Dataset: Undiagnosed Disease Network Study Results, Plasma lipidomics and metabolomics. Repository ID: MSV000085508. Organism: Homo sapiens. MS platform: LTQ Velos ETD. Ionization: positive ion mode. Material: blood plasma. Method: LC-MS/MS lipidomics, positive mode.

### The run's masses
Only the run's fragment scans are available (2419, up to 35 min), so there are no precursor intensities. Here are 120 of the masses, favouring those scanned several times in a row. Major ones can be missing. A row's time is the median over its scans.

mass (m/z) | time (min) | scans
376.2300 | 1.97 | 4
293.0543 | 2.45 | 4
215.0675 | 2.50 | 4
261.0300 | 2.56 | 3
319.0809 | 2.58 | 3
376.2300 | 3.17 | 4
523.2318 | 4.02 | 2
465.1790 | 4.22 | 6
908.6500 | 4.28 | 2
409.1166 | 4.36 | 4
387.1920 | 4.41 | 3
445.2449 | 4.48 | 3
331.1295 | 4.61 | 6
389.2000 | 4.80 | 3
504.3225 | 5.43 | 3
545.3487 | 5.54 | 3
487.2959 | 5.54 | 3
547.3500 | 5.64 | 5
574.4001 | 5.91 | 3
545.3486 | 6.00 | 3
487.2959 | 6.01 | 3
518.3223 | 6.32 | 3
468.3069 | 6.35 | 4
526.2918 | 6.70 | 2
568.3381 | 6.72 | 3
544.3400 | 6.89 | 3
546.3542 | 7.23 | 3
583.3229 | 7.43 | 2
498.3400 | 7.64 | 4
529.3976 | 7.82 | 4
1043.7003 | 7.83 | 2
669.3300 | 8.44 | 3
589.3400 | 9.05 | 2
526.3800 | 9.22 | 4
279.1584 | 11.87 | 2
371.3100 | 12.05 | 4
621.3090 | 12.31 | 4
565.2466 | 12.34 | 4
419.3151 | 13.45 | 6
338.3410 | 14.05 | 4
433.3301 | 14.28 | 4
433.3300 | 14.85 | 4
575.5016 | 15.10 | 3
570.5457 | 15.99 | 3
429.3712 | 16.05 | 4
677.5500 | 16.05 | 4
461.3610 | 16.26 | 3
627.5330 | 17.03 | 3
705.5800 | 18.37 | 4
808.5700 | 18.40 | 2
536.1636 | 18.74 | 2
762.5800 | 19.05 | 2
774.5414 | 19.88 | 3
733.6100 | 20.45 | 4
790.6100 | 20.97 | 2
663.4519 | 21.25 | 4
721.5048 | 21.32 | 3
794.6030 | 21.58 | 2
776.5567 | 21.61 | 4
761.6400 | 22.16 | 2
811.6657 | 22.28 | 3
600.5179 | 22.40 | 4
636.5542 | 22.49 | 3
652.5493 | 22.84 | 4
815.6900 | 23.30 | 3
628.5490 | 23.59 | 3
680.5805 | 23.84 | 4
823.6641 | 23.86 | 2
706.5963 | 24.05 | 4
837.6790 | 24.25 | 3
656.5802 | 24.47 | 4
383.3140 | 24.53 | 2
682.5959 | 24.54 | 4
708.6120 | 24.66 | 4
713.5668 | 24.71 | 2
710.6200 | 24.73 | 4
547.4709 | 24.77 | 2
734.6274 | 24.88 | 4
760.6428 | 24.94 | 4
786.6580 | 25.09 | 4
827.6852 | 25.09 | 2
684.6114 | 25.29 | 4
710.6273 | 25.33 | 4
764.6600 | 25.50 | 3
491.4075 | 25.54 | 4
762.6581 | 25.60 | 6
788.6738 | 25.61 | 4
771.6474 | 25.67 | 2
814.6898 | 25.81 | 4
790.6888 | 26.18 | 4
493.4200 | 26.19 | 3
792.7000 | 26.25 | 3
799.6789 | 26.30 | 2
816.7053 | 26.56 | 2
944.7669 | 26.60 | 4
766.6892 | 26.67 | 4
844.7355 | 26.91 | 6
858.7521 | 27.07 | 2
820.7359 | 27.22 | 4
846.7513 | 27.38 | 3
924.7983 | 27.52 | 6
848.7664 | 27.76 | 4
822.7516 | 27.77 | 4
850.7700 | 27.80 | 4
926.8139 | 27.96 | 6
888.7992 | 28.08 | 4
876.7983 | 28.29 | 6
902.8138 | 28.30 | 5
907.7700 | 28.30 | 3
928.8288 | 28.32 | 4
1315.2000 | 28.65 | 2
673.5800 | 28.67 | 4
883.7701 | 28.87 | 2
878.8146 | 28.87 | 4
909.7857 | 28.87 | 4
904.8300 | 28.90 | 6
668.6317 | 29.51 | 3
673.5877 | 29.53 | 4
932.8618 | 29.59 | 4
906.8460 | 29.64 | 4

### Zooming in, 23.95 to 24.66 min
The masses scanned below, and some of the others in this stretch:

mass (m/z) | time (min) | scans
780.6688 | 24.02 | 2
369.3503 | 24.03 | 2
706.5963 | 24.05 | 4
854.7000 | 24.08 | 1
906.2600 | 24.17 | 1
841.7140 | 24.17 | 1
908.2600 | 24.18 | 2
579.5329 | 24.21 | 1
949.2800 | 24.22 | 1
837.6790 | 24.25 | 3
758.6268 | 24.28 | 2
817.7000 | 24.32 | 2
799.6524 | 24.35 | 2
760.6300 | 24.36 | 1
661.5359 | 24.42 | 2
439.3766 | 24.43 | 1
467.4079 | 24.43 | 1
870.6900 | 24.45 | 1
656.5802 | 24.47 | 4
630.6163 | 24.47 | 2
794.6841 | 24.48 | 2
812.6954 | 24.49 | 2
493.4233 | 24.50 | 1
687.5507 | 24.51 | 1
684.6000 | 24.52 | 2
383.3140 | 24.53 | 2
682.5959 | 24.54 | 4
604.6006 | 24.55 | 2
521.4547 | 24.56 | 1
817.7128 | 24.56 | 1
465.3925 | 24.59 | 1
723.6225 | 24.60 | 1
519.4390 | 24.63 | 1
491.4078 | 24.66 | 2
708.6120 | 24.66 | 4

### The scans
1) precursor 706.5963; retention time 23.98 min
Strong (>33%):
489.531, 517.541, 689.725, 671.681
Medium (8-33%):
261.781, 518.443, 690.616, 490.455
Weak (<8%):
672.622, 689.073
Composition C43H80NO6+; not identified further. This scan alone may not settle the call.

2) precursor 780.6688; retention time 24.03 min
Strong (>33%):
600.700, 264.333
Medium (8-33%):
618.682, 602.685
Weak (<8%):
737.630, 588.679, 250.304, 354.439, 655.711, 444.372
Composition C47H90NO7+; not identified further. This scan alone may not settle the call. Some main peaks are unassigned, so the spectrum may be mixed.

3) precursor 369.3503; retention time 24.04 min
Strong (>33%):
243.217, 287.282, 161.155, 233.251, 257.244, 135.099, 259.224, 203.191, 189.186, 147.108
Best ion formula, uncertain: C27H45+. This scan alone may not settle the call. Some main peaks are unassigned, so the spectrum may be mixed.

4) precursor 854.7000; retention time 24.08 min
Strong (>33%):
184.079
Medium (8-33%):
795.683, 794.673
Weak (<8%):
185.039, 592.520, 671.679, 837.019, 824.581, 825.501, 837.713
Best ion formula, uncertain: C50H97NO7P+. Some main peaks are unassigned, so the spectrum may be mixed.

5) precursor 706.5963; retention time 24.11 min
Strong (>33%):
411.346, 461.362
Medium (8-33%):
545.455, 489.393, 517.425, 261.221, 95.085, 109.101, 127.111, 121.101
Lipid: TG 40:3 (C43H76O6, [M+NH4]+).
Assigned peaks:
- 95.085 C7H11+
- 109.101 C8H13+
- 121.101 C9H13+
- 127.111 C8H15O+
- 261.221 C18H29O+
- 411.346 C25H47O4+
- 461.362 C29H49O4+
- 489.393 C31H53O4+
- 517.425 C33H57O4+
- 545.455 C35H61O4+

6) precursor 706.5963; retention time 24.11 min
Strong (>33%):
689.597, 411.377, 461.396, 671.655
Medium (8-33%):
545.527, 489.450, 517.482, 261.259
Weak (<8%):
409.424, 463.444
Best ion formula, uncertain: C43H80NO6+.

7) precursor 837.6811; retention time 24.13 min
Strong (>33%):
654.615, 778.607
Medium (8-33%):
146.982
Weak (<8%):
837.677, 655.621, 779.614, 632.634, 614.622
Likely the lipid SM 42:1;O2 (C47H95N2O6P, [M+Na]+).
Assigned peaks:
- 146.982 C2H5NaO4P+
- 778.607 C44H86NNaO6P+ (C3H9N lost)
- 837.677 C47H95N2NaO6P+ (precursor)

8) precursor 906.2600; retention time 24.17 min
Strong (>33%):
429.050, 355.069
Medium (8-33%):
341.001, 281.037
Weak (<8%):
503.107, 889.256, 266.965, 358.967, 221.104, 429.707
Reads as siloxane background ion. This scan alone may not settle the call.

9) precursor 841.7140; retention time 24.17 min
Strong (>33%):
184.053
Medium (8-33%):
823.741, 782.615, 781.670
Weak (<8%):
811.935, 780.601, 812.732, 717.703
Best ion formula, uncertain: C49H98N2O6P+. This scan alone may not settle the call.

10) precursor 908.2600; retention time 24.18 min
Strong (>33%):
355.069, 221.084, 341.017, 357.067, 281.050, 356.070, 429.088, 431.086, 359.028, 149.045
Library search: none. No confident formula. Fragments with one fitting formula: 149.045 C5H9O5+.

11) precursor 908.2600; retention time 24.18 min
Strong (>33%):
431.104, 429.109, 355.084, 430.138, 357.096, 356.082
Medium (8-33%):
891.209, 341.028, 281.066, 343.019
Reads as siloxane background ion. This scan alone may not settle the call.

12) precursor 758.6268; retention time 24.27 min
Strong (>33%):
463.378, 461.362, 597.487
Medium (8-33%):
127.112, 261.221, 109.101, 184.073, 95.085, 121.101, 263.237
Lipid: TG 44:5 (C47H80O6, [M+NH4]+).
Assigned peaks:
- 95.085 C7H11+
- 109.101 C8H13+
- 121.101 C9H13+
- 127.112 C8H15O+
- 261.221 C18H29O+
- 263.237 C18H31O+
- 461.362 C29H49O4+
- 463.378 C29H51O4+
- 597.487 C39H65O4+

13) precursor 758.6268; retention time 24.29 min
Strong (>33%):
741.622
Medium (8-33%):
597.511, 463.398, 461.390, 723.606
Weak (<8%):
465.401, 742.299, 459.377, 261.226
Best ion formula, uncertain: C47H84NO6+.

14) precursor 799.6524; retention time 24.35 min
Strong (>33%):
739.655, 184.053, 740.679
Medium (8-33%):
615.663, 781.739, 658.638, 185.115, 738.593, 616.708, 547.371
Best ion formula, uncertain: C49H87N2O6+. Another ion of the same compound would help confirm this.

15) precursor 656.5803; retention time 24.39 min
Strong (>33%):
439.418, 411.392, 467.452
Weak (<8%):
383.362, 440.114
Composition C39H78NO6+; not identified further. This scan alone may not settle the call.

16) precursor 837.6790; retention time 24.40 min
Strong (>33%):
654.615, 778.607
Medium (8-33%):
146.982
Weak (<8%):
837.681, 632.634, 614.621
Likely the lipid SM 42:1;O2 (C47H95N2O6P, [M+Na]+).
Assigned peaks:
- 146.982 C2H5NaO4P+
- 778.607 C44H86NNaO6P+ (C3H9N lost)
- 837.681 C47H95N2NaO6P+ (precursor)

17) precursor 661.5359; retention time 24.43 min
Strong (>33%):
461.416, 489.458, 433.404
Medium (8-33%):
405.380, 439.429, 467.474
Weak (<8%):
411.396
Composition C39H74NaO6+; not identified further. This scan alone may not settle the call.

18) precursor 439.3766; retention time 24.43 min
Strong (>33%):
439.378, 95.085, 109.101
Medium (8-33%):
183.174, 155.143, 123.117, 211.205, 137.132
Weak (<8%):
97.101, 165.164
Best ion formula, uncertain: C27H51O4+.
Assigned peaks:
- 95.085 C7H11+
- 97.101 C7H13+
- 109.101 C8H13+
- 123.117 C9H15+
- 137.132 C10H17+
- 155.143 C10H19O+
- 165.164 C12H21+
- 183.174 C12H23O+
- 211.205 C14H27O+
- 439.378 C27H51O4+ (precursor)

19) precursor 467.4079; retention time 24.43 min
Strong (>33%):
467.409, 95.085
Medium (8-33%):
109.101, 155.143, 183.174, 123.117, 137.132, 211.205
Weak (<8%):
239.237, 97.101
Best ion formula, uncertain: C29H55O4+.
Assigned peaks:
- 95.085 C7H11+
- 97.101 C7H13+
- 109.101 C8H13+
- 123.117 C9H15+
- 137.132 C10H17+
- 155.143 C10H19O+
- 183.174 C12H23O+
- 211.205 C14H27O+
- 239.237 C16H31O+
- 467.409 C29H55O4+ (precursor)

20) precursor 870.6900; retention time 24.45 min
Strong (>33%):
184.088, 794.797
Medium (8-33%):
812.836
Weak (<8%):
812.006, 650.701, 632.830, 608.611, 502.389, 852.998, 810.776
Tentatively the lipid PC 42:2 (C50H96NO8P, [M+H]+). This scan alone may not settle the call.
Assigned peaks:
- 608.611 C43H78N+

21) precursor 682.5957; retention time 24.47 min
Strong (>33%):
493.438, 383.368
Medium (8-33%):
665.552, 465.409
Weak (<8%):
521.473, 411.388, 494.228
Composition C41H80NO6+; not identified further. This scan alone may not settle the call.

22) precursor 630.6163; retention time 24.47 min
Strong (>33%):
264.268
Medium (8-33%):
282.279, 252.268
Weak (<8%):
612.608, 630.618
Tentatively the lipid Cer 42:2;O2 (C42H81NO3, [M+H-H2O]+).
Assigned peaks:
- 252.268 C17H34N+
- 264.268 C18H34N+
- 282.279 C18H36NO+
- 630.618 C42H80NO2+ (precursor)

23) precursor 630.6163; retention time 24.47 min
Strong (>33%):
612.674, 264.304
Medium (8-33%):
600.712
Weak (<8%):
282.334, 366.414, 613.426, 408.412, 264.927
Composition C42H80NO2+; not identified further. This scan alone may not settle the call. Some main peaks are unassigned, so the spectrum may be mixed.

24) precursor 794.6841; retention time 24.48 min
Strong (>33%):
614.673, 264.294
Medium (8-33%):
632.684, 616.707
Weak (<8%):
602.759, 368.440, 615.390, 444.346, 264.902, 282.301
C48H92NO7+; most likely C48H93NO8 as [M+H-H2O]+. No structure assigned. This scan alone may not settle the call.

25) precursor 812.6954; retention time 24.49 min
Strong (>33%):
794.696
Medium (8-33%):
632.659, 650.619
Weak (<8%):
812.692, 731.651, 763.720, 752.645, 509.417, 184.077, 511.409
Composition C48H94NO8+; not identified further.

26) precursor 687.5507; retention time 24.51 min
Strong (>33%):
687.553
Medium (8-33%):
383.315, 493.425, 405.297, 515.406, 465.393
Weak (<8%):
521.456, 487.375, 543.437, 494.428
Best ion formula, uncertain: C41H76NaO6+.
Assigned peaks:
- 383.315 C23H43O4+
- 405.297 C23H42NaO4+
- 465.393 C29H53O4+
- 487.375 C29H52NaO4+
- 493.425 C31H57O4+
- 515.406 C31H56NaO4+
- 521.456 C33H61O4+
- 543.437 C33H60NaO4+
- 687.553 C41H76NaO6+ (precursor)

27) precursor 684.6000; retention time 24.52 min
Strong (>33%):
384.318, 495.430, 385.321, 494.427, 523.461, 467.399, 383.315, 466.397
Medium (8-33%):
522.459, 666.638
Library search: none. No confident formula.

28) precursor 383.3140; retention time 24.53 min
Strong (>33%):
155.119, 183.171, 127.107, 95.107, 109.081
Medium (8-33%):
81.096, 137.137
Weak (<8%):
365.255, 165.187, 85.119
Composition C23H43O4+; not identified further. This scan alone may not settle the call.

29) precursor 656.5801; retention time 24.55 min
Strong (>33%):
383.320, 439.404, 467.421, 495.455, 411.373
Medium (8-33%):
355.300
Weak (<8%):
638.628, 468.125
Best ion formula, uncertain: C39H78NO6+.

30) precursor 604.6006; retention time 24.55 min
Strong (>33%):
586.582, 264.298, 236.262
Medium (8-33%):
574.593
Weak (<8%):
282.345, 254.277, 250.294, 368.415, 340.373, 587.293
Best ion formula, uncertain: C40H78NO2+.

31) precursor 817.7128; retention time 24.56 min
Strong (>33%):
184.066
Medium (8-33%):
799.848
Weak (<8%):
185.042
Best ion formula, uncertain: C47H98N2O6P+. This scan alone may not settle the call.

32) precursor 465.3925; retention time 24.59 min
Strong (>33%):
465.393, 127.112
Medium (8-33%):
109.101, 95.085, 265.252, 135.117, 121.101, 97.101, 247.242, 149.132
Composition C29H53O4+; not identified further.
Assigned peaks:
- 95.085 C7H11+
- 97.101 C7H13+
- 109.101 C8H13+
- 121.101 C9H13+
- 127.112 C8H15O+
- 135.117 C10H15+
- 149.132 C11H17+
- 247.242 C18H31+
- 265.252 C18H33O+
- 465.393 C29H53O4+ (precursor)

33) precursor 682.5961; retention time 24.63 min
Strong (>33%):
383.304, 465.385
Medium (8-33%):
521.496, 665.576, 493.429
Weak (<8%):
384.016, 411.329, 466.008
Best ion formula, uncertain: C41H80NO6+.

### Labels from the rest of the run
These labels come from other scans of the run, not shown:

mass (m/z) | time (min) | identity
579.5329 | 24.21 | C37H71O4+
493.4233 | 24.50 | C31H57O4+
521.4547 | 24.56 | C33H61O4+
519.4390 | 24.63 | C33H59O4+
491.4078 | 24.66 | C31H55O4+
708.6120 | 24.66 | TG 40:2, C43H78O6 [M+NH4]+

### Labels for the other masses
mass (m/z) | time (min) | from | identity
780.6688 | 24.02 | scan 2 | probably C47H90NO7+ (the spectrum may be mixed)
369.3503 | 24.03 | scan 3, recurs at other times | tentatively C27H45+ (the spectrum may be mixed) (perhaps background, or a peak's tail)
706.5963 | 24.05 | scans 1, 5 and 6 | TG 40:3, C43H76O6 [M+NH4]+
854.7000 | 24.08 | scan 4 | tentatively C50H97NO7P+ (the spectrum may be mixed)
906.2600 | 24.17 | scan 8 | probably a siloxane background ion
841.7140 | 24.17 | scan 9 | tentatively C49H98N2O6P+
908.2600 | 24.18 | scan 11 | probably a siloxane background ion
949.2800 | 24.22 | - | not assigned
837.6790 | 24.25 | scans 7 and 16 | likely SM 42:1;O2, C47H95N2O6P [M+Na]+
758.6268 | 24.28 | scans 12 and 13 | TG 44:5, C47H80O6 [M+NH4]+
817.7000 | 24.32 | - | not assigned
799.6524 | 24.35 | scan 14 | tentatively C49H87N2O6+
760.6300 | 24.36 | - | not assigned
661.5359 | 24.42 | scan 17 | probably C39H74NaO6+
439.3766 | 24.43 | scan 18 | tentatively C27H51O4+
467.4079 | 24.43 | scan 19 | tentatively C29H55O4+
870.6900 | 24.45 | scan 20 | tentatively PC 42:2, C50H96NO8P [M+H]+
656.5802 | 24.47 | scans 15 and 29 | probably C39H78NO6+
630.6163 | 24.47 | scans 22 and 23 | tentatively Cer 42:2;O2, C42H81NO3 [M+H-H2O]+
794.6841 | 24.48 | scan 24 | probably C48H93NO8 [M+H-H2O]+
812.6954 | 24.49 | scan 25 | probably C48H94NO8+
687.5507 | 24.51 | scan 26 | tentatively C41H76NaO6+
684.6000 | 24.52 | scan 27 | not assigned
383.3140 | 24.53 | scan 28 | probably C23H43O4+
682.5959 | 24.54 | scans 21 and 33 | probably C41H80NO6+
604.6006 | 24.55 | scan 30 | tentatively C40H78NO2+
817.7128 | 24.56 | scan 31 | tentatively C47H98N2O6P+
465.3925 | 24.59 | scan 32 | C29H53O4+
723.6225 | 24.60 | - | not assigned